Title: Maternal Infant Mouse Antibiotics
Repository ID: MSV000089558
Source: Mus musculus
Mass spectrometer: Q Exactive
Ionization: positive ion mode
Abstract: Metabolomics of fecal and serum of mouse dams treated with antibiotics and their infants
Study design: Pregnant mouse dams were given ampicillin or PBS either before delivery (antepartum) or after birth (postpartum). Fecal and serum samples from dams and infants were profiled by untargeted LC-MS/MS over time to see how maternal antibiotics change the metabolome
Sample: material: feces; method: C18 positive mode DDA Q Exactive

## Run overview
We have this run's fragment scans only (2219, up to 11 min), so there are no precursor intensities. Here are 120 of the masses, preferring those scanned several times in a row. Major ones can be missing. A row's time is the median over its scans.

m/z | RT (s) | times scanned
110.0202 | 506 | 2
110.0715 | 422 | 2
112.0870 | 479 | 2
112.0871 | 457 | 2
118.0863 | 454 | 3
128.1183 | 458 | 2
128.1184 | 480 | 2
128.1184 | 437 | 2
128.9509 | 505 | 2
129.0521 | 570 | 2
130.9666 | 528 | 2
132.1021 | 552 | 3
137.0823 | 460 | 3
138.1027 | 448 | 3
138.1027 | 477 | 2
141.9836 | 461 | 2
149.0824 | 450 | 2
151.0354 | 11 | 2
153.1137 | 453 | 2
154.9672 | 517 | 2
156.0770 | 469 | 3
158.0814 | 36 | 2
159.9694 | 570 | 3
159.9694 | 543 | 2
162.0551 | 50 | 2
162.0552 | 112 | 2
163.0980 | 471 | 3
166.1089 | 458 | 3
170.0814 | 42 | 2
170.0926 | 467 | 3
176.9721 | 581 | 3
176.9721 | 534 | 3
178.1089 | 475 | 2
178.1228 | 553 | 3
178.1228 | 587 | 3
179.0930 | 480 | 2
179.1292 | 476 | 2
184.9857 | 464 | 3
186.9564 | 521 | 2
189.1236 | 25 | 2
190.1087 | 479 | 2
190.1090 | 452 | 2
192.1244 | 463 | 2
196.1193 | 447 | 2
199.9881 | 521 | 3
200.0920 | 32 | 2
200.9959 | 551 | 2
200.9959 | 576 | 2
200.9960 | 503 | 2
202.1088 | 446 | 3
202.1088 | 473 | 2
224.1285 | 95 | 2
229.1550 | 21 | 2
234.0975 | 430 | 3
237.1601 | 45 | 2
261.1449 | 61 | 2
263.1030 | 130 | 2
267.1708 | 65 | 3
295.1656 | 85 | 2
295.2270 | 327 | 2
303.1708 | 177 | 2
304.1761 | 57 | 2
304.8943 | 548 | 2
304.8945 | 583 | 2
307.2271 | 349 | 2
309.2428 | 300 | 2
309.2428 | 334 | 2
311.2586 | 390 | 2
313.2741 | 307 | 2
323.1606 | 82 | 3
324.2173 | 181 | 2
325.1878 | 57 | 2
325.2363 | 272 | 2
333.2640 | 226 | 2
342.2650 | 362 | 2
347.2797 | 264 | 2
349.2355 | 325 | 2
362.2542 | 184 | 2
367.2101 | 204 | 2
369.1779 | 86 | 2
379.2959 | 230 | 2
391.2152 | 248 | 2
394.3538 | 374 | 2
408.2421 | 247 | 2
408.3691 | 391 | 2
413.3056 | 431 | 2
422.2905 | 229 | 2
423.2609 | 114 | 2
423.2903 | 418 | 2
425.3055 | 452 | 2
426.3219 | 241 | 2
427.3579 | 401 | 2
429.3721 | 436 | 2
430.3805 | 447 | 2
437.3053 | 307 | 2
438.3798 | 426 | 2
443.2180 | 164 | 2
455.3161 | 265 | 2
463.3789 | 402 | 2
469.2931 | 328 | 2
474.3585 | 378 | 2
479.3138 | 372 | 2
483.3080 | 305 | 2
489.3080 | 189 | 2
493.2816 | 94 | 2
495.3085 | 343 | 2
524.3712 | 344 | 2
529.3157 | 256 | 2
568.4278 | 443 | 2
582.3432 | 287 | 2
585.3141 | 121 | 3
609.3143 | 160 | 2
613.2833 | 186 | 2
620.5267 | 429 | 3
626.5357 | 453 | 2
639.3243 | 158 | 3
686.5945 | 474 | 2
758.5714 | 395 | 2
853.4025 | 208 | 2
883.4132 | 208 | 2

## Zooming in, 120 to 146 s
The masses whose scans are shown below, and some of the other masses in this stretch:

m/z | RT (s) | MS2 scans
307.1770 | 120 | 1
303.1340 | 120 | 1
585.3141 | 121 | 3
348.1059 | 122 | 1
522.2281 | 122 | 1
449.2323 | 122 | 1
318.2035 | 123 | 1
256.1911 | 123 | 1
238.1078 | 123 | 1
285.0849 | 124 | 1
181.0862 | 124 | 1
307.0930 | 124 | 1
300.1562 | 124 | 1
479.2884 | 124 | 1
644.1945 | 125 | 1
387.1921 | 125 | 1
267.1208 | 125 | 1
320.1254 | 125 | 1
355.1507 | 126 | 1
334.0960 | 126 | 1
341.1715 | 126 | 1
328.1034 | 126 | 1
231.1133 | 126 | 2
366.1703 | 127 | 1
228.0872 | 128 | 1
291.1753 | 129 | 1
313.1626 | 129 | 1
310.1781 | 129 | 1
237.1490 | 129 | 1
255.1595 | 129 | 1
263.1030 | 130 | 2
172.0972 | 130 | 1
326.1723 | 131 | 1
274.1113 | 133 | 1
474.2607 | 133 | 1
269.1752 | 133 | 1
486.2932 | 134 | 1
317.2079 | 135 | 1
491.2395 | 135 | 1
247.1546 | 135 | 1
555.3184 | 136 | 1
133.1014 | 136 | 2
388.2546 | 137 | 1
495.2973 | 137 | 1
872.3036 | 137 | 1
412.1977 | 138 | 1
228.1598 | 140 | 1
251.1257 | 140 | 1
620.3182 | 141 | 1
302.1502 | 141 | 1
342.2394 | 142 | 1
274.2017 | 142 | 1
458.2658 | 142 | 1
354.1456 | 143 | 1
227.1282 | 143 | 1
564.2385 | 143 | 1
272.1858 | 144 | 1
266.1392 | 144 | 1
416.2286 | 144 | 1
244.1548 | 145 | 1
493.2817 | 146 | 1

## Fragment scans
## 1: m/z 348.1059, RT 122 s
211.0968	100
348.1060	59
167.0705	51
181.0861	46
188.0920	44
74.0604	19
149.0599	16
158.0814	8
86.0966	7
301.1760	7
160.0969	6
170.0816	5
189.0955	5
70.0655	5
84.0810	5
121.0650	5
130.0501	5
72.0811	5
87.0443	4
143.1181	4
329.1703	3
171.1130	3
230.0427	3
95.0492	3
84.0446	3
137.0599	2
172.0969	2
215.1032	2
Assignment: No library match. Formula candidates: C10H23NO10P+ 0.54; C15H19NNaO7+ 0.25; C12H23KNO8+ 0.20. Under C10H23NO10P+: fragment formulas: 188.0920 C8H14NO4+, 181.0861 C10H13O3+, 170.0816 C8H12NO3+, 167.0705 C9H11O3+, 160.0969 C7H14NO3+, 158.0814 C7H12NO3+, 149.0599 C9H9O2+, 121.0650 C8H9O+, 87.0443 C4H7O2+.

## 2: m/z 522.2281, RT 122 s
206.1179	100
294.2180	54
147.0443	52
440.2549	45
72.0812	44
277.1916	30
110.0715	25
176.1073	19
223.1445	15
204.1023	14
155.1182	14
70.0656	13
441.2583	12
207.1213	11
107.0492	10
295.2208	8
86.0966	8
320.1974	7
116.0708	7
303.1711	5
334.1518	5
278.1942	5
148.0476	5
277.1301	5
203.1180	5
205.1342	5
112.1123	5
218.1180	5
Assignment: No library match. Formula candidates: C25H36N3O7S+ 0.09. Fragments with one fitting formula: 155.1182 C8H15N2O+, 116.0708 C5H10NO2+, 110.0715 C5H8N3+, 107.0492 C7H7O+, 86.0966 C5H12N+, 72.0812 C4H10N+, 70.0656 C4H8N+. Often a marker: 110.0715 (histidine immonium); isomers are possible.

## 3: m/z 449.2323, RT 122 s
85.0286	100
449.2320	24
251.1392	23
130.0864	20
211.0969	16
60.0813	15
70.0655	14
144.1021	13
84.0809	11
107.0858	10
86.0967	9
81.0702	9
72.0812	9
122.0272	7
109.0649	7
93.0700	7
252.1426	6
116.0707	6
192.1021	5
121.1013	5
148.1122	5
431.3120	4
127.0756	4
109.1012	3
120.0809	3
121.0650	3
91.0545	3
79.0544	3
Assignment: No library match. Formula candidates: C20H37N2O7S+ 0.62. Under C20H37N2O7S+: fragment formulas: 251.1392 C13H19N2O3+, 211.0969 C11H15O4+, 192.1021 C11H14NO2+, 148.1122 C10H14N+, 144.1021 C7H14NO2+, 130.0864 C6H12NO2+, 127.0756 C7H11O2+, 122.0272 C3H8NO2S+, 116.0707 C5H10NO2+, 109.0649 C7H9O+, 107.0858 C8H11+, 93.0700 C7H9+, 86.0967 C5H12N+, 85.0286 C4H5O2+, 84.0809 C5H10N+, 81.0702 C6H9+, 72.0812 C4H10N+, 70.0655 C4H8N+, 60.0813 C3H10N+.

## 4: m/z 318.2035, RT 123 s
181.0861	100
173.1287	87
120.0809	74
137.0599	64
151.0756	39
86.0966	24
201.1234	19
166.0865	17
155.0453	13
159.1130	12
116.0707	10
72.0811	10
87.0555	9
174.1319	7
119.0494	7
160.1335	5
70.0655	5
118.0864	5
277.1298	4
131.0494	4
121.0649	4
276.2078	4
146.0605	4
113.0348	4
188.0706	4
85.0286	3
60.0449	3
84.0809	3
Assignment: Best ion formula, uncertain: C14H28N3O5+. This scan alone may not settle the call.
Fragment ions:
70.0655 C4H8N+
72.0811 C4H10N+
86.0966 C5H12N+
87.0555 C3H7N2O+
116.0707 C5H10NO2+
118.0864 C5H12NO2+
119.0494 C8H7O+
120.0809 C8H10N+
137.0599 C8H9O2+
151.0756 C9H11O2+
155.0453 C6H7N2O3+
159.1130 C7H15N2O2+ (loss of C7H13NO3)
160.1335 C8H18NO2+ (loss of C6H10N2O3)
166.0865 C9H12NO2+
173.1287 C8H17N2O2+ (loss of C6H11NO3)
201.1234 C9H17N2O3+ (loss of C5H11NO2)
Candidates for C14H27N3O5 [M+H]+, with the chance of each:
Ser-Val-Ile, CCC(C)C(NC(=O)C(NC(=O)C(N)CO)C(C)C)C(=O)O (13%)
Ser-Val-Leu, CC(C)CC(NC(=O)C(NC(=O)C(N)CO)C(C)C)C(=O)O (9%)
Ser-Leu-Val, CC(C)CC(NC(=O)C(N)CO)C(=O)NC(C(=O)O)C(C)C (4%)
none of these (74%)

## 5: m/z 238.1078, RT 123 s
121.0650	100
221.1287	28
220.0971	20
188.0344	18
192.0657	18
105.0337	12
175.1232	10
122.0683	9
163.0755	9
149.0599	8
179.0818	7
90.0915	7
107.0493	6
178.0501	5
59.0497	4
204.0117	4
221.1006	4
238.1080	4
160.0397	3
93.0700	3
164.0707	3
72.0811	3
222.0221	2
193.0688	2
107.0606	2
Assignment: [M+H]+ of C12H15NO4, probably 4-[2-(4-hydroxyphenyl)ethylamino]-4-oxobutanoic acid, O=C(O)CCC(=O)NCCc1ccc(O)cc1.
Fragment ions:
59.0497 C3H7O+ (loss of C9H9NO3)
90.0915 C4H12NO+ (loss of C8H4O3)
105.0337 C7H5O+ (loss of C5H11NO3)
107.0493 C7H7O+ hydroxybenzyl
121.0650 C8H9O+ (*CCc1ccc(O)cc1)
149.0599 C9H9O2+ (loss of C3H7NO2)
163.0755 C10H11O2+ (loss of C2H5NO2)
178.0501 C9H8NO3+ (loss of C3H8O)
192.0657 C10H10NO3+ (loss of C2H6O)
220.0971 C12H14NO3+ (loss of H2O)
238.1080 C12H16NO4+ (precursor)
Candidates for C12H15NO4 [M+H]+, with the chance of each:
4-[2-(4-hydroxyphenyl)ethylamino]-4-oxobutanoic acid, O=C(O)CCC(=O)NCCc1ccc(O)cc1 (73%)
none of these (27%)

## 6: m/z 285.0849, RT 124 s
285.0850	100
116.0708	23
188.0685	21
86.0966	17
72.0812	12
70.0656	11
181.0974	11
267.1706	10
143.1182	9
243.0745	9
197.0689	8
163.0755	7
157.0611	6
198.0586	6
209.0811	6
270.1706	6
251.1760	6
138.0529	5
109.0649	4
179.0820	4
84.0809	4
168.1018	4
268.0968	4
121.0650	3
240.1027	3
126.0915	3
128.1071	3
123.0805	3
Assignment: Best ion formula, uncertain: C13H14N2NaO4+.
Fragment ions:
70.0656 C4H8N+
72.0812 C4H10N+
84.0809 C5H10N+
109.0649 C7H9O+ (loss of C6H5N2NaO3)
116.0708 C5H10NO2+ (loss of C8H4NNaO2)
121.0650 C8H9O+ (loss of C5H5N2NaO3)
123.0805 C8H11O+ (loss of C5H3N2NaO3)
126.0915 C7H12NO+ (loss of C6H2NNaO3)
138.0529 C5H9NNaO2+ (loss of C8H5NO2)
157.0611 C6H9N2O3+ (loss of C7H5NaO)
163.0755 C10H11O2+ (loss of C3H3N2NaO2)
179.0820 C9H11N2O2+ (loss of C4H3NaO2)
181.0974 C9H13N2O2+ (loss of C4HNaO2)
188.0685 C9H11NNaO2+ (loss of C4H3NO2)
197.0689 C10H10N2NaO+ (loss of C3H4O3)
209.0811 C11H13O4+ (loss of C2HN2Na)
243.0745 C11H12N2NaO3+ (loss of C2H2O)
285.0850 C13H14N2NaO4+ (precursor)

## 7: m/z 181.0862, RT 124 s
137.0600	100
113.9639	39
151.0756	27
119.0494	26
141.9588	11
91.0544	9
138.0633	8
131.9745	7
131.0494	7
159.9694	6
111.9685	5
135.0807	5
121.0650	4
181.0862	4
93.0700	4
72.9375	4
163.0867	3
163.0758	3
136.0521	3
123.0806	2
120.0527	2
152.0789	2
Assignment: Ion formula C10H13O3+; adduct and structure open.
Fragment ions:
91.0544 C7H7+ (loss of C3H6O3)
119.0494 C8H7O+ (loss of C2H6O2)
131.0494 C9H7O+
135.0807 C9H11O+ (loss of CH2O2)
137.0600 C8H9O2+ (loss of C2H4O)
151.0756 C9H11O2+ (loss of CH2O)
181.0862 C10H13O3+ (precursor)
Candidates, with the chance of each:
Coniferyl alcohol, COc1cc(C=CCO)ccc1O as [M+H]+ (22%)
1-(4-hydroxy-3-methoxyphenyl)propane-1,3-diol, COc1cc(C(O)CCO)ccc1O as [M+H-H2O]+ (3%)
2-methoxy-4-[(oxiran-2-yl)methyl]phenol, COc1cc(CC2CO2)ccc1O as [M+H]+ (3%)
none of these (72%)

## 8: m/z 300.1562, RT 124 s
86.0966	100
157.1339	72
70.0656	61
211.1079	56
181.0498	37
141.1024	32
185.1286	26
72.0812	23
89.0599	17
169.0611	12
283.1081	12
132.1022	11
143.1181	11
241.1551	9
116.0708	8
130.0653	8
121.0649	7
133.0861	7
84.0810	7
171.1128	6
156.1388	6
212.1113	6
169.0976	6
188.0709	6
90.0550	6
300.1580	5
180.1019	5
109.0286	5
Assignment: Likely formula C13H21N3O5 ([M+H]+, ion C13H22N3O5+). This scan alone may not settle the call.
Fragment ions:
70.0656 C4H8N+
72.0812 C4H10N+
84.0810 C5H10N+
86.0966 C5H12N+
89.0599 C4H9O2+
90.0550 C3H8NO2+
109.0286 C6H5O2+ (loss of C7H17N3O3)
116.0708 C5H10NO2+ (loss of C8H12N2O3)
121.0649 C8H9O+ (loss of C5H13N3O4)
130.0653 C9H8N+
132.1022 C6H14NO2+ (loss of C7H8N2O3)
133.0861 C6H13O3+ (loss of C7H9N3O2)
141.1024 C7H13N2O+ (loss of C6H9NO4)
143.1181 C7H15N2O+ (loss of C6H7NO4)
156.1388 C9H18NO+ (loss of C4H4N2O4)
157.1339 C8H17N2O+ (loss of C5H5NO4)
169.0611 C7H9N2O3+ (loss of C6H13NO2)
169.0976 C8H13N2O2+ (loss of C5H9NO3)
171.1128 C8H15N2O2+ (loss of C5H7NO3)
180.1019 C10H14NO2+ (loss of C3H8N2O3)
181.0498 C9H9O4+ (loss of C4H13N3O)
185.1286 C9H17N2O2+ (loss of C4H5NO3)
188.0709 C11H10NO2+
211.1079 C10H15N2O3+ (loss of C3H7NO2)
241.1551 C12H21N2O3+ (loss of CHNO2)
300.1580 C13H22N3O5+ (precursor)

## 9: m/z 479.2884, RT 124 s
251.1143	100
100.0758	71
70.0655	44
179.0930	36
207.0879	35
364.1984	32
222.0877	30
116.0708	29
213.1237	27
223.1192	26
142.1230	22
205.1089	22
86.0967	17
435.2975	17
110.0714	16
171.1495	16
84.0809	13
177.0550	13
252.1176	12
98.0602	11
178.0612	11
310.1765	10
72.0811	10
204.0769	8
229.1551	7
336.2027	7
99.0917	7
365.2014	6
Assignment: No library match. No confident formula. Losses from the precursor: CO2 to 435.2975. Fragments with one fitting formula: 171.1495 C9H19N2O+, 142.1230 C8H16NO+, 116.0708 C5H10NO2+, 110.0714 C5H8N3+, 100.0758 C5H10NO+, 99.0917 C5H11N2+, 98.0602 C5H8NO+, 86.0967 C5H12N+, 84.0809 C5H10N+, 72.0811 C4H10N+, 70.0655 C4H8N+. Often a marker: 110.0714 (histidine immonium), 86.0967 (leucine or isoleucine immonium), 70.0655 (proline immonium); isomers are possible.

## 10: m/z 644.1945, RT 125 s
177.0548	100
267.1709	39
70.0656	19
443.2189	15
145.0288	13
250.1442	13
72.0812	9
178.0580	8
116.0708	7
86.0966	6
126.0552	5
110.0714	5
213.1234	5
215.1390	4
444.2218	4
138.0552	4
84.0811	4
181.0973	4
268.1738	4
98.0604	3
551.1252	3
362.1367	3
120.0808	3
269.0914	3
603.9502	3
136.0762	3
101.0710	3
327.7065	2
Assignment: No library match. No confident formula. Fragments with one fitting formula: 126.0552 C6H8NO2+, 116.0708 C5H10NO2+, 86.0966 C5H12N+, 72.0812 C4H10N+, 70.0656 C4H8N+. Often a marker: 70.0656 (proline immonium); isomers are possible.

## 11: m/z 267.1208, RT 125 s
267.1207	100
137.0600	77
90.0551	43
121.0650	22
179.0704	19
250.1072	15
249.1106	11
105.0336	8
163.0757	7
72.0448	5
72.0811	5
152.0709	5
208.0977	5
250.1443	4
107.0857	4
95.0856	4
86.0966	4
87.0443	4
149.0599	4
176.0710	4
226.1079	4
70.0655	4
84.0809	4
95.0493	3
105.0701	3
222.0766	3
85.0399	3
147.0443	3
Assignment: Best ion formula, uncertain: C12H20NaO5+. This ion alone may not settle the call.
Fragment ions:
87.0443 C4H7O2+ (loss of C8H13NaO3)
95.0493 C6H7O+ (loss of C6H13NaO4)
95.0856 C7H11+ (loss of C5H9NaO5)
105.0336 C7H5O+
105.0701 C8H9+
107.0857 C8H11+ (loss of C4H9NaO5)
121.0650 C8H9O+
137.0600 C8H9O2+
147.0443 C9H7O2+
149.0599 C9H9O2+
163.0757 C10H11O2+
179.0704 C10H11O3+
249.1106 C12H18NaO4+ (loss of H2O)
267.1207 C12H20NaO5+ (precursor)

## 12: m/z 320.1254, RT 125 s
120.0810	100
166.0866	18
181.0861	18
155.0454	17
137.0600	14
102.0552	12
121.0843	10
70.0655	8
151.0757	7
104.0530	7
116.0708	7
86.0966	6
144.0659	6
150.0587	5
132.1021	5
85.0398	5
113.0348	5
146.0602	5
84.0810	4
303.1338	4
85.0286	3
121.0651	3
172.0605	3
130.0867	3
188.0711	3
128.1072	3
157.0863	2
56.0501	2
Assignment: Best ion formula, uncertain: C15H18N3O5+. This scan alone may not settle the call.
Fragment ions:
70.0655 C4H8N+
84.0810 C5H10N+
85.0398 C3H5N2O+
86.0966 C5H12N+
102.0552 C4H8NO2+
113.0348 C4H5N2O2+
116.0708 C5H10NO2+
120.0810 C8H10N+
137.0600 C8H9O2+ (loss of C7H9N3O3)
144.0659 C6H10NO3+ (loss of C9H8N2O2)
146.0602 C9H8NO+ (loss of C6H10N2O4)
151.0757 C9H11O2+ (loss of C6H7N3O3)
155.0454 C6H7N2O3+ (loss of C9H11NO2)
166.0866 C9H12NO2+ (loss of C6H6N2O3)
181.0861 C10H13O3+ (loss of C5H5N3O2)
Candidates for C15H17N3O5 [M+H]+, with the chance of each:
NC(CC(=O)NC(Cc1c[nH]c2ccccc12)C(=O)O)C(=O)O (22%)
aspartyltryptophan, NC(CC(=O)O)C(=O)NC(Cc1c[nH]c2ccccc12)C(=O)O (11%)
none of these (67%)

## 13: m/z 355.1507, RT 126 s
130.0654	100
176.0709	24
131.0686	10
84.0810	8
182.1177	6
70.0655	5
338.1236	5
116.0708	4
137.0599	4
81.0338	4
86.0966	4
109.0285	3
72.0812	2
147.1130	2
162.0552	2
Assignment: Likely formula C16H19NO7 ([M+NH4]+, ion C16H23N2O7+).
Fragment ions:
70.0655 C4H8N+
84.0810 C5H10N+
116.0708 C5H10NO2+
130.0654 C9H8N+
176.0709 C10H10NO2+ (loss of C6H13NO5)
182.1177 C10H16NO2+ (loss of C6H7NO5)
338.1236 C16H20NO7+ (loss of NH3)
Candidates for C16H19NO7 [M+NH4]+, with the chance of each:
1-DL-(Indole-3-acetyl)-myo-inositol, O=C(Cc1c[nH]c2ccccc12)OC1C(O)C(O)C(O)C(O)C1O (35%)
(2,3,4,5,6-pentahydroxycyclohexyl) 2-(1H-indol-2-yl)acetate, O=C(Cc1cc2ccccc2[nH]1)OC1C(O)C(O)C(O)C(O)C1O (3%)
none of these (62%)

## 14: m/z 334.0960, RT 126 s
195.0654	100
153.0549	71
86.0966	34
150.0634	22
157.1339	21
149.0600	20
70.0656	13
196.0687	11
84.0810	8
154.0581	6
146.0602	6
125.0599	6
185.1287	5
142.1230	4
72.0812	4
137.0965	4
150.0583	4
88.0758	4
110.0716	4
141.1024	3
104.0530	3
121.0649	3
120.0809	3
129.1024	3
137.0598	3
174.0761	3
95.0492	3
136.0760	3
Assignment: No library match. No confident formula. Fragments with one fitting formula: 153.0549 C8H9O3+, 125.0599 C7H9O2+, 86.0966 C5H12N+, 84.0810 C5H10N+, 70.0656 C4H8N+. Often a marker: 86.0966 (leucine or isoleucine immonium); isomers are possible.

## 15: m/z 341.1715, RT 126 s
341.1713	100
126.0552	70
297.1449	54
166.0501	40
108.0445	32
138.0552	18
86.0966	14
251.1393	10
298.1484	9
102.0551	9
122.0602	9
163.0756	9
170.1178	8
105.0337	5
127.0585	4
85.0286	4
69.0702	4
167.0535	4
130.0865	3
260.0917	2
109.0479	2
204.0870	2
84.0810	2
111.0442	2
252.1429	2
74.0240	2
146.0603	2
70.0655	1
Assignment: Likely metal adduct ion.

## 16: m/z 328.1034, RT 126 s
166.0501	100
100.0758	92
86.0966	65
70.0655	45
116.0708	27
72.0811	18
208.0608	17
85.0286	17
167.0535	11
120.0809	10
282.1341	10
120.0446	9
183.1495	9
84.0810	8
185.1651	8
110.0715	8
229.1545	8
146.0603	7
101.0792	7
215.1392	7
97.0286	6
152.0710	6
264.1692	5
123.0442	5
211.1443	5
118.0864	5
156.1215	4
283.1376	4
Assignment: Likely formula C14H17NO8 ([M+H]+, ion C14H18NO8+).
Fragment ions:
70.0655 C4H8N+
72.0811 C4H10N+
84.0810 C5H10N+
85.0286 C4H5O2+
86.0966 C5H12N+
97.0286 C5H5O2+
100.0758 C5H10NO+
116.0708 C5H10NO2+
118.0864 C5H12NO2+
120.0446 C7H6NO+
120.0809 C8H10N+
123.0442 C7H7O2+
146.0603 C9H8NO+ (loss of C5H10O7)
152.0710 C8H10NO2+ (loss of C6H8O6)
166.0501 C8H8NO3+ (loss of C6H10O5)
208.0608 C10H10NO4+ (loss of C4H8O4)

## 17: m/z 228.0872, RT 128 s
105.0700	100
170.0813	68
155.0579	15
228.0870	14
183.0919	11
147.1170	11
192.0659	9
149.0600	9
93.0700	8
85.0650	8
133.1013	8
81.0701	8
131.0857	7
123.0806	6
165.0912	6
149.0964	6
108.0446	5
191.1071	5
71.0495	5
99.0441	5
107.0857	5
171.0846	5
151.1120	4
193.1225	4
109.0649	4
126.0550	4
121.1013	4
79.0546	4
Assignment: Best ion formula, uncertain: C10H14NO5+. This ion alone may not settle the call.
Fragment ions:
71.0495 C4H7O+ (loss of C6H7NO4)
79.0546 C6H7+ (loss of C4H7NO5)
81.0701 C6H9+ (loss of C4H5NO5)
85.0650 C5H9O+ (loss of C5H5NO4)
93.0700 C7H9+ (loss of C3H5NO5)
99.0441 C5H7O2+ (loss of C5H7NO3)
105.0700 C8H9+ (loss of C2H5NO5)
107.0857 C8H11+ (loss of C2H3NO5)
109.0649 C7H9O+ (loss of C3H5NO4)
123.0806 C8H11O+ (loss of C2H3NO4)
149.0600 C9H9O2+ (loss of CH5NO3)
155.0579 C7H9NO3+•
170.0813 C8H12NO3+ (loss of C2H2O2)
192.0659 C10H10NO3+ (loss of 2 H2O)
228.0870 C10H14NO5+ (precursor)

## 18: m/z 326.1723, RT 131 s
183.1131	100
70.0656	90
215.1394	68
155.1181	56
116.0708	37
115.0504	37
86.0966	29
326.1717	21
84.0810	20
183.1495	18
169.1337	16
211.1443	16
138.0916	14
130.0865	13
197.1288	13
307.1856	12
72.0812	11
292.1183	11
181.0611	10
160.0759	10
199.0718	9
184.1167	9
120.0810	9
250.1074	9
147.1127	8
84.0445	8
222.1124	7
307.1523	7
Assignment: Ion formula C15H24N3O5+; adduct and structure open. Likely class: Carboxylic acids and derivatives.
Fragment ions:
70.0656 C4H8N+
72.0812 C4H10N+
84.0445 C4H6NO+
84.0810 C5H10N+
86.0966 C5H12N+
115.0504 C4H7N2O2+
116.0708 C5H10NO2+
120.0810 C8H10N+
130.0865 C6H12NO2+ (loss of C9H12N2O3)
138.0916 C8H12NO+ (loss of C7H12N2O4)
147.1127 C6H15N2O2+ (loss of C9H9NO3)
155.1181 C8H15N2O+ (loss of C7H9NO4)
160.0759 C10H10NO+ (loss of C5H14N2O4)
169.1337 C9H17N2O+ (loss of C6H7NO4)
181.0611 C8H9N2O3+ (loss of C7H15NO2)
183.1131 C9H15N2O2+ (loss of C6H9NO3)
183.1495 C10H19N2O+ (loss of C5H5NO4)
197.1288 C10H17N2O2+ (loss of C5H7NO3)
199.0718 C8H11N2O4+ (loss of C7H13NO)
211.1443 C11H19N2O2+ (loss of C4H5NO3)
215.1394 C10H19N2O3+ (loss of C5H5NO2)
222.1124 C12H16NO3+ (loss of C3H8N2O2)
250.1074 C13H16NO4+ (loss of C2H8N2O)
326.1717 C15H24N3O5+ (precursor)

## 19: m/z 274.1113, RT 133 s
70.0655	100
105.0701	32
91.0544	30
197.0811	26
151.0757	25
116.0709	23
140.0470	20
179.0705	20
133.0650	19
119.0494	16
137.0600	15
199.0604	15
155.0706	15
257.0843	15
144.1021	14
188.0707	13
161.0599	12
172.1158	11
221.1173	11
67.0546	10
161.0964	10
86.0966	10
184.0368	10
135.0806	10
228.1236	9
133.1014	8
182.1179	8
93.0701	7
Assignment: Ion formula C12H20NO4S+; adduct and structure open.
Fragment ions:
67.0546 C5H7+
70.0655 C4H8N+
86.0966 C5H12N+ (loss of C7H8O4S)
91.0544 C7H7+ (loss of C5H13NO4S)
93.0701 C7H9+ (loss of C5H11NO4S)
105.0701 C8H9+ (loss of C4H11NO4S)
116.0709 C5H10NO2+ (loss of C7H10O2S)
119.0494 C8H7O+
133.0650 C9H9O+
133.1014 C10H13+ (loss of C2H7NO4S)
135.0806 C9H11O+ (loss of C3H9NO3S)
137.0600 C8H9O2+ (loss of C4H11NO2S)
140.0470 C7H8O3+•
144.1021 C7H14NO2+ (loss of C5H6O2S)
151.0757 C9H11O2+ (loss of C3H9NO2S)
155.0706 C8H11O3+ (loss of C4H9NOS)
161.0599 C10H9O2+
161.0964 C11H13O+
172.1158 C9H18NS+ (loss of C3H2O4)
179.0705 C10H11O3+
182.1179 C10H16NO2+ (loss of C2H4O2S)
188.0707 C11H10NO2+
197.0811 C10H13O4+ (loss of C2H7NS)
228.1236 C11H18NO4+ (loss of CH2S)
257.0843 C12H17O4S+ (loss of NH3)

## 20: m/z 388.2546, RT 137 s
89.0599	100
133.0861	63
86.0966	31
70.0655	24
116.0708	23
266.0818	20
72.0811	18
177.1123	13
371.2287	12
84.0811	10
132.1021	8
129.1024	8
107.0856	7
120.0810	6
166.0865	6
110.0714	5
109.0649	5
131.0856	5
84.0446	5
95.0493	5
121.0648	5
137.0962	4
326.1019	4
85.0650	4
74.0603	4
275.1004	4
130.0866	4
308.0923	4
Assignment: Ion formula C16H38NO9+; adduct and structure open. Likely class: Organooxygen compounds.
Fragment ions:
85.0650 C5H9O+
89.0599 C4H9O2+
95.0493 C6H7O+
107.0856 C8H11+
109.0649 C7H9O+
121.0648 C8H9O+
131.0856 C10H11+
133.0861 C6H13O3+
137.0962 C9H13O+
166.0865 C9H12NO2+
177.1123 C8H17O4+
371.2287 C16H35O9+ (loss of NH3)

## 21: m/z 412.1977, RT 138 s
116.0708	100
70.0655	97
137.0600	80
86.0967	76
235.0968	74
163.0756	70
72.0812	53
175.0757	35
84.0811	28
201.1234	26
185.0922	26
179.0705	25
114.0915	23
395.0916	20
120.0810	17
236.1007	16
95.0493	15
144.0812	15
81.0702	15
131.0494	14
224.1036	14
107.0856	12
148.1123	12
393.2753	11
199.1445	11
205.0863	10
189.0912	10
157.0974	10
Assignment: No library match. Formula candidates: C20H30NO8+ 0.54. Under C20H30NO8+: fragments: 235.0968 C13H15O4+, 205.0863 C12H13O3+, 189.0912 C12H13O2+, 179.0705 C10H11O3+, 175.0757 C11H11O2+, 163.0756 C10H11O2+, 137.0600 C8H9O2+, 131.0494 C9H7O+, 107.0856 C8H11+, 95.0493 C6H7O+, 81.0702 C6H9+.

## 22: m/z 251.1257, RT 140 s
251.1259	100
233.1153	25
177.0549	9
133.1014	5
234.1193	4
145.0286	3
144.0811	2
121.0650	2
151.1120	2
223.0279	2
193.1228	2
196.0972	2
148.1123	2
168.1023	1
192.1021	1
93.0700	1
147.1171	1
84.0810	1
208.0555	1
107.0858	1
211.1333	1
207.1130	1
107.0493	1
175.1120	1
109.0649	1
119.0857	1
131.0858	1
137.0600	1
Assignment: Likely formula C12H20O4 ([M+Na]+, ion C12H20NaO4+).
Fragment ions:
93.0700 C7H9+ (loss of C5H11NaO4)
107.0493 C7H7O+
107.0858 C8H11+ (loss of C4H9NaO4)
109.0649 C7H9O+ (loss of C5H11NaO3)
119.0857 C9H11+
121.0650 C8H9O+
133.1014 C10H13+
147.1171 C11H15+
151.1120 C10H15O+ (loss of C2H5NaO3)
175.1120 C12H15O+
193.1228 C12H17O2+
211.1333 C12H19O3+ (loss of HNaO)
233.1153 C12H18NaO3+ (loss of H2O)
251.1259 C12H20NaO4+ (precursor)

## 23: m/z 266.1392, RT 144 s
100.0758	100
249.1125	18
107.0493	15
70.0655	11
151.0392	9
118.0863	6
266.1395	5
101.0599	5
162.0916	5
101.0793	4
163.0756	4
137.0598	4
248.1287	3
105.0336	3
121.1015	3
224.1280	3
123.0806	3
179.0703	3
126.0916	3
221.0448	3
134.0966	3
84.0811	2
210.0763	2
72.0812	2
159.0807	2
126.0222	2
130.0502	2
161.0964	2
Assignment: Ion formula C14H20NO4+; adduct and structure open.
Fragment ions:
70.0655 C4H8N+ (loss of C10H12O4)
100.0758 C5H10NO+ (loss of C9H10O3)
101.0599 C5H9O2+ (loss of C9H11NO2)
107.0493 C7H7O+ (loss of C7H13NO3)
118.0863 C5H12NO2+ (loss of C9H8O2)
151.0392 C8H7O3+ (loss of C6H13NO)
162.0916 C10H12NO+ (loss of C4H8O3)
249.1125 C14H17O4+ (loss of NH3)
266.1395 C14H20NO4+ (precursor)

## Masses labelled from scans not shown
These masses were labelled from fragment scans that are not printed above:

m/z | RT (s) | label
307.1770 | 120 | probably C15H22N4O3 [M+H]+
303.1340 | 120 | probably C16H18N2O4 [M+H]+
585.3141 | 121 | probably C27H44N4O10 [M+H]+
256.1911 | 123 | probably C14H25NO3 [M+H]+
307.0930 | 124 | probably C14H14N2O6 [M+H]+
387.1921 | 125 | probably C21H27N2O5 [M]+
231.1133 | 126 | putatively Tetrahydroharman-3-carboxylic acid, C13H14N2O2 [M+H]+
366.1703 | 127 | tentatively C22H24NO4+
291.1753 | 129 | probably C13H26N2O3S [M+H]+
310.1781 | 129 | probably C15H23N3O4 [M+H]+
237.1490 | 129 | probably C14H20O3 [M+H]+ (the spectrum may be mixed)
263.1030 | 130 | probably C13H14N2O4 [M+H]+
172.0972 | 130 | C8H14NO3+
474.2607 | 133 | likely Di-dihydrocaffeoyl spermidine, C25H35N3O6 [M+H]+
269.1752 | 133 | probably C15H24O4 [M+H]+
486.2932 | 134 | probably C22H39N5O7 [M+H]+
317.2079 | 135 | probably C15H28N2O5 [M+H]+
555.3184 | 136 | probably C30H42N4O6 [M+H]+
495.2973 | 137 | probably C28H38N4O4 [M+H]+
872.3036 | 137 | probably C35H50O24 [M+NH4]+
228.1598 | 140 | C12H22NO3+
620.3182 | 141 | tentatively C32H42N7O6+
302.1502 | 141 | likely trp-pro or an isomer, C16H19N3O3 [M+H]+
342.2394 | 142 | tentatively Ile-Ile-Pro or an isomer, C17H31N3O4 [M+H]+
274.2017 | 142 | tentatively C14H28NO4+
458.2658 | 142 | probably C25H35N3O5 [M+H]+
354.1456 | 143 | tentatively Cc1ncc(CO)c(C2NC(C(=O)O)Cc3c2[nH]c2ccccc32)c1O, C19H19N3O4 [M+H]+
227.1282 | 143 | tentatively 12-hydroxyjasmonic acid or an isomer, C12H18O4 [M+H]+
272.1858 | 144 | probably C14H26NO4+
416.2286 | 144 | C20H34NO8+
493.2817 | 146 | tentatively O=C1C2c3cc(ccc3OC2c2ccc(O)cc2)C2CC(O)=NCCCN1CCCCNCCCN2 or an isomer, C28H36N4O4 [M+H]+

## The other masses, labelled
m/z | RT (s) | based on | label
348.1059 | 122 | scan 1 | unknown
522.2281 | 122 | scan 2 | unknown
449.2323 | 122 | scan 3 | unknown
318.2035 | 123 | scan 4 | tentatively C14H28N3O5+
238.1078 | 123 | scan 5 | likely 4-[2-(4-hydroxyphenyl)ethylamino]-4-oxobutanoic acid, C12H15NO4 [M+H]+
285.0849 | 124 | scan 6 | tentatively C13H14N2NaO4+
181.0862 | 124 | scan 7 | C10H13O3+
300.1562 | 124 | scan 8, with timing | probably C13H21N3O5 [M+H]+, though it may just be [M+2Na-H]+ of the molecule that gives 256.1911 (C14H25NO3)
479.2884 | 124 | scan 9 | unknown
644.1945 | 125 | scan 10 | unknown
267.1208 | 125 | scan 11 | tentatively C12H20NaO5+
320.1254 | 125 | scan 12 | tentatively C15H18N3O5+
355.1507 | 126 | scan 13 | probably C16H19NO7 [M+NH4]+
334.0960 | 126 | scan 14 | unknown
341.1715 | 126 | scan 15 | probably a metal adduct ion
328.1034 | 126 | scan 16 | probably C14H17NO8 [M+H]+
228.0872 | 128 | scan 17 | tentatively C10H14NO5+
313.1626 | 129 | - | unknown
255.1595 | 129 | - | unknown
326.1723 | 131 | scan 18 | C15H24N3O5+
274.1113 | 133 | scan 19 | C12H20NO4S+
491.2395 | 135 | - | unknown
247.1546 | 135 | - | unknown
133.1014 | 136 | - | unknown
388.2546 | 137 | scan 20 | C16H38NO9+
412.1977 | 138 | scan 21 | unknown
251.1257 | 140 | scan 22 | probably C12H20O4 [M+Na]+
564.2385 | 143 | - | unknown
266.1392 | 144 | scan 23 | C14H20NO4+
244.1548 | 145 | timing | probably [M+NH4]+ of the molecule that gives 227.1282 (tentatively 12-hydroxyjasmonic acid or an isomer)

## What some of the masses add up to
- At 143 s, 2 masses probably come from one molecule, tentatively 12-hydroxyjasmonic acid or an isomer (C12H18O4): 227.1282 [M+H]+ and 244.1548 [M+NH4]+.